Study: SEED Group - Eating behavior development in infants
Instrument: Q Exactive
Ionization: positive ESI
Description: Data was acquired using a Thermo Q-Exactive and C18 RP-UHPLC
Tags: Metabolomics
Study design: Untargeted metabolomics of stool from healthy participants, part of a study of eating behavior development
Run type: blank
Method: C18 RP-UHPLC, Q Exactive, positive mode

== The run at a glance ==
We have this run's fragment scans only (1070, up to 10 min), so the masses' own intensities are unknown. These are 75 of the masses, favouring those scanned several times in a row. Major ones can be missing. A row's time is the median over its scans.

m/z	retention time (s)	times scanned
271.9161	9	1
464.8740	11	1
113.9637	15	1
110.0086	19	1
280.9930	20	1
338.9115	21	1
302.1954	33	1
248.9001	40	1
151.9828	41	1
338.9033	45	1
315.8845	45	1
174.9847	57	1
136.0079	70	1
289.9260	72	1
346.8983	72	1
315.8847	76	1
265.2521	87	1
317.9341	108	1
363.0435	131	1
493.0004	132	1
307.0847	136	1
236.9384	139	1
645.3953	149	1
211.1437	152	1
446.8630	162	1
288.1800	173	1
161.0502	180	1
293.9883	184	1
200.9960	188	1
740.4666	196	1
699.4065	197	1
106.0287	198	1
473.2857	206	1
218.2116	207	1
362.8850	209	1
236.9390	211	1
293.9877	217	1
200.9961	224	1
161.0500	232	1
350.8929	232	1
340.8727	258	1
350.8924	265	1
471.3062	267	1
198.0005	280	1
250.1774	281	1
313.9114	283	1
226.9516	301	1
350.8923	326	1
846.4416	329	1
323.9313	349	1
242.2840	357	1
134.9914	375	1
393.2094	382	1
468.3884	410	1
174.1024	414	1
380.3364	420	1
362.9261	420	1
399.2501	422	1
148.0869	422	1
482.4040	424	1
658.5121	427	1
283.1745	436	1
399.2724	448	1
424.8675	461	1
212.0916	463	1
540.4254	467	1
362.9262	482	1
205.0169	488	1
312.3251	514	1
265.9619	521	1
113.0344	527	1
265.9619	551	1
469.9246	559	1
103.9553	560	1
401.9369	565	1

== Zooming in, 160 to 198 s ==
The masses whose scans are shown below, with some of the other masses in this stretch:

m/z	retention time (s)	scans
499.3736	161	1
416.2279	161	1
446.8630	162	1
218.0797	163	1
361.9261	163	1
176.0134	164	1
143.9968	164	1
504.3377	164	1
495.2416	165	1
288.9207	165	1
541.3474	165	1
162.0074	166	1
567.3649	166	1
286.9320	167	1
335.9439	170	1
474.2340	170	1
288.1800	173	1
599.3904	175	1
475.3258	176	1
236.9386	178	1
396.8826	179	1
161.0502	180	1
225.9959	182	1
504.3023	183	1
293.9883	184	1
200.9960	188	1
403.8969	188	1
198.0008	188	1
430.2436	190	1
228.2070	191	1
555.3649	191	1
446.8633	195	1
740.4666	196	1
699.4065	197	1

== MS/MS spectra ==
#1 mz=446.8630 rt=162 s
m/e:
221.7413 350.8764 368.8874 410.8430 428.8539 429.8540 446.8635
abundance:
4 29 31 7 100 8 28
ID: Likely inorganic or metal-containing ion. Confidence 0.80.

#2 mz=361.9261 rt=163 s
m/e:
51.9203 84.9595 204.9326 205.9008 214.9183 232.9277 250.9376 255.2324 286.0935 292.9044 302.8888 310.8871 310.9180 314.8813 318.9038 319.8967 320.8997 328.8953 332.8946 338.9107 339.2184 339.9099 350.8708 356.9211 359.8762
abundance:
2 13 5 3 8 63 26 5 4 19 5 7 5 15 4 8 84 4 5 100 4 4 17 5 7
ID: Likely inorganic or metal-containing ion. Confidence 0.80.

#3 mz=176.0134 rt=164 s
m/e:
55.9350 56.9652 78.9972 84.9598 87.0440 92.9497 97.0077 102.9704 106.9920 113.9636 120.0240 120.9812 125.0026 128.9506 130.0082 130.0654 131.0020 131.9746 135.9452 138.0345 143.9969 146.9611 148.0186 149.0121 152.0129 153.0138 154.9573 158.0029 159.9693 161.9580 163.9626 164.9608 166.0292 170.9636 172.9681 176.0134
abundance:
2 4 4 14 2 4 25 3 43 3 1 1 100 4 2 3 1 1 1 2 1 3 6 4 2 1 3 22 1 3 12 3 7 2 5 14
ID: Likely calcium adduct ion: CaC6H6N3O+. Confidence 0.83.

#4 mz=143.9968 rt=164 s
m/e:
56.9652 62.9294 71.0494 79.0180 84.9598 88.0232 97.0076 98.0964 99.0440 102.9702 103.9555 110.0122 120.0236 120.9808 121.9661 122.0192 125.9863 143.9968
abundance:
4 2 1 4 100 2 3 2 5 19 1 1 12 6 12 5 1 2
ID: Likely inorganic or metal-containing ion. Confidence 0.80.

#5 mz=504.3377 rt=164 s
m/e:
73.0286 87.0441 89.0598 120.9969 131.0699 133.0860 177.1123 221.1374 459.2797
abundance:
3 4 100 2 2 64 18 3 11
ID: Tentatively CCOCCOCCOCCOCCOCCOCCOCCOCCOCCOCCO (C22H46O11, [M+NH4]+). Confidence 0.64. Class: Organooxygen compounds.
Peak formulas, by exact mass:
- 459.2797 C20H43O11+ (loss of C2H7N)
- 177.1123 C8H17O4+
- 133.0860 C6H13O3+
- 89.0598 C4H9O2+
- 87.0441 C4H7O2+
Possible structures for C22H46O11 [M+NH4]+ (probability):
- CCOCCOCCOCCOCCOCCOCCOCCOCCOCCOCCO: 0.64
- OCCOCCOCCOCCOCCCCOCCOCCOCCOCCOCCO: 0.03
- other: 0.33

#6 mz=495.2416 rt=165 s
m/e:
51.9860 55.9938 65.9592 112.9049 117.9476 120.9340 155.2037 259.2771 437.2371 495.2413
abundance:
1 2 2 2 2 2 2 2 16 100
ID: Best ion formula, uncertain: C20H40NaO12+. A better scan would help confirm this. Confidence 0.80.

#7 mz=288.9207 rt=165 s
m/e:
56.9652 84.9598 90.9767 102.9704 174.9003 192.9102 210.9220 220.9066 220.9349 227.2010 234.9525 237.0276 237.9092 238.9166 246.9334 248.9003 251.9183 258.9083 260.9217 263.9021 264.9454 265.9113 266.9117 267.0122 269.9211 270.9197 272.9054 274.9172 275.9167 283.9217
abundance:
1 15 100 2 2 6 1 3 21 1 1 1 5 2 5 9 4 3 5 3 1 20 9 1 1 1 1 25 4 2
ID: Likely inorganic or metal-containing ion. Confidence 0.80.

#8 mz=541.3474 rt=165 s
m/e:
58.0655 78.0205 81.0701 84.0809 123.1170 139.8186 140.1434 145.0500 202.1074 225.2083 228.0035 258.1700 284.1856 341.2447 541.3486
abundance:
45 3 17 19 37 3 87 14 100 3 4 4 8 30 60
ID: C28H49N2O8+; most likely C28H48N2O8 as [M+H]+. No structure assigned. Confidence 0.90.
Peak formulas, by exact mass:
- 541.3486 precursor
- 341.2447 C18H33N2O4+
- 284.1856 C15H26NO4+
- 258.1700 C13H24NO4+
- 202.1074 C9H16NO4+
- 145.0500 C6H9O4+
- 140.1434 C9H18N+
- 123.1170 C9H15+
- 84.0809 C5H10N+
- 81.0701 C6H9+
- 58.0655 C3H8N+
Possible structures for C28H48N2O8 [M+H]+ (probability):
- CC1(C)CC(OC(=O)CCC(=O)OCCOC(=O)CCC(=O)OC2CC(C)(C)NC(C)(C)C2)CC(C)(C)N1 (in silico): 0.16
- other: 0.84

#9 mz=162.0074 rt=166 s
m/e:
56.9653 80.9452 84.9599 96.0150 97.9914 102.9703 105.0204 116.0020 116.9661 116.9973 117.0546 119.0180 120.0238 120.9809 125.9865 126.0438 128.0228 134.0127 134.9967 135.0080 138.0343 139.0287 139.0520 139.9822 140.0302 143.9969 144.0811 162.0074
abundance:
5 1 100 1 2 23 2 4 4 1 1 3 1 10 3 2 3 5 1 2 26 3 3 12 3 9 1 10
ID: Likely metal adduct ion. Confidence 0.64.

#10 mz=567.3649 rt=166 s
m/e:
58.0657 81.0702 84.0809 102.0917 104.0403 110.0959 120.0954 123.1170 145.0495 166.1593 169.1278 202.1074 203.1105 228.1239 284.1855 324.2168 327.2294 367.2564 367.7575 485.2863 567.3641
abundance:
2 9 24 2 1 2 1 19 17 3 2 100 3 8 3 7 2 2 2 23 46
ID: C30H51N2O8+; most likely C30H50N2O8 as [M+H]+. No structure assigned. Confidence 0.89.
Peak formulas, by exact mass:
- 567.3641 precursor
- 485.2863 C24H41N2O8+ (loss of C6H10)
- 324.2168 C18H30NO4+
- 228.1239 C11H18NO4+
- 202.1074 C9H16NO4+
- 145.0495 C6H9O4+
- 123.1170 C9H15+
- 84.0809 C5H10N+
- 81.0702 C6H9+

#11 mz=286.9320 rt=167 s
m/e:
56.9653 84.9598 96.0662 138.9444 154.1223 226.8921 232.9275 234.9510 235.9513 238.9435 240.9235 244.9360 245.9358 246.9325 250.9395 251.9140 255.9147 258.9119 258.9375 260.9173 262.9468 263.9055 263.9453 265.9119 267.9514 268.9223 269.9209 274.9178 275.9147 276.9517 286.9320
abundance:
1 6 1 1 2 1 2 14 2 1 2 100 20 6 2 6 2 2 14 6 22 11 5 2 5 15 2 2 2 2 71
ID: Likely inorganic or metal-containing ion. Confidence 0.80.

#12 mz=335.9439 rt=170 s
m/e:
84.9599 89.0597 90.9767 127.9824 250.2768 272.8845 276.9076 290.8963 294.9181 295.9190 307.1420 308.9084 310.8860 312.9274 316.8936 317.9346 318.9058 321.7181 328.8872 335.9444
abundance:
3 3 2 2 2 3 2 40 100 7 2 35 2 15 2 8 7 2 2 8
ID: Likely inorganic or metal-containing ion. Confidence 0.80.

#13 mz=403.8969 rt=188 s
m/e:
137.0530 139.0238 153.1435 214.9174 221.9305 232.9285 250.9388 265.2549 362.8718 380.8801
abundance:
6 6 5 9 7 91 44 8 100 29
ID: Likely inorganic or metal-containing ion. Confidence 0.80.

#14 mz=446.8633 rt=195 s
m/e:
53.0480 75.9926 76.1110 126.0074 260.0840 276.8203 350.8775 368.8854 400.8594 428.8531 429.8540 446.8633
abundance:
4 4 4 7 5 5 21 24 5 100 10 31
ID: Likely inorganic or metal-containing ion. Confidence 0.80.

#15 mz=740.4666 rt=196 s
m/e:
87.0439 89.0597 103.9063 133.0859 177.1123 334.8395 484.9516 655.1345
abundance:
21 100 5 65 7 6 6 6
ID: Likely HO-PEG16-OH, OCCOCCOCCOCCOCCOCCOCCOCCOCCOCCOCCOCCOCCOCCOCCOCCO (C32H66O17, [M+NH4]+). Confidence 0.83. Class: Organooxygen compounds.
Peak formulas, by exact mass:
- 177.1123 C8H17O4+ (*CCOCCOCCOCCO)
- 133.0859 C6H13O3+ (*CCOCCOCCO)
- 89.0597 C4H9O2+ (*CCOCCO)
- 87.0439 C4H7O2+
Possible structures for C32H66O17 [M+NH4]+ (probability):
- HO-PEG16-OH, OCCOCCOCCOCCOCCOCCOCCOCCOCCOCCOCCOCCOCCOCCOCCOCCO: 0.83
- other: 0.17

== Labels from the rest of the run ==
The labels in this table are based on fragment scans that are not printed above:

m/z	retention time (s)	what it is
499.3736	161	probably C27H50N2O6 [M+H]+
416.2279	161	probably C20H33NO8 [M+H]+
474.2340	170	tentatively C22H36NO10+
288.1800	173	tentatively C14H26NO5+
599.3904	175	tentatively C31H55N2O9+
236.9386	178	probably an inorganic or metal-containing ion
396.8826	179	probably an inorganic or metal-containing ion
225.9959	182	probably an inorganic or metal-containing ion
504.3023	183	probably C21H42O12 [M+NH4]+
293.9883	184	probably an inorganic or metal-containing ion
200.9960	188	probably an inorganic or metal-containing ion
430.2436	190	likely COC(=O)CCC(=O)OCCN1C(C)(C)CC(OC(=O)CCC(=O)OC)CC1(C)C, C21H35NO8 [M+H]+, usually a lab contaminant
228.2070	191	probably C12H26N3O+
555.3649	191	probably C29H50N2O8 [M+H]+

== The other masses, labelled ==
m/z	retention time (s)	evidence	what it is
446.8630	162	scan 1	probably an inorganic or metal-containing ion
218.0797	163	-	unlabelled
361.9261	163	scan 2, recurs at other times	probably an inorganic or metal-containing ion (perhaps background, or a peak's tail)
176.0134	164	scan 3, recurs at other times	probably a calcium adduct ion (perhaps background, or a peak's tail)
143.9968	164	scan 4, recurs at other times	probably an inorganic or metal-containing ion (perhaps background, or a peak's tail)
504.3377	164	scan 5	tentatively CCOCCOCCOCCOCCOCCOCCOCCOCCOCCOCCO, C22H46O11 [M+NH4]+, usually a lab contaminant
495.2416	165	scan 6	tentatively C20H40NaO12+
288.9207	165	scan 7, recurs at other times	probably an inorganic or metal-containing ion (perhaps background, or a peak's tail)
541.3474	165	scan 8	probably C28H48N2O8 [M+H]+
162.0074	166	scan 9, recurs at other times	probably a metal adduct ion (perhaps background, or a peak's tail)
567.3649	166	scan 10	probably C30H50N2O8 [M+H]+
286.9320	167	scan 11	probably an inorganic or metal-containing ion
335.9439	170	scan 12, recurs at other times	probably an inorganic or metal-containing ion (perhaps background, or a peak's tail)
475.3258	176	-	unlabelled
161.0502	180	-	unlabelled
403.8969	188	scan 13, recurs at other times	probably an inorganic or metal-containing ion (perhaps background, or a peak's tail)
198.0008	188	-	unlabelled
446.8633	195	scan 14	probably an inorganic or metal-containing ion
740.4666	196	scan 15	likely HO-PEG16-OH, C32H66O17 [M+NH4]+, usually a lab contaminant
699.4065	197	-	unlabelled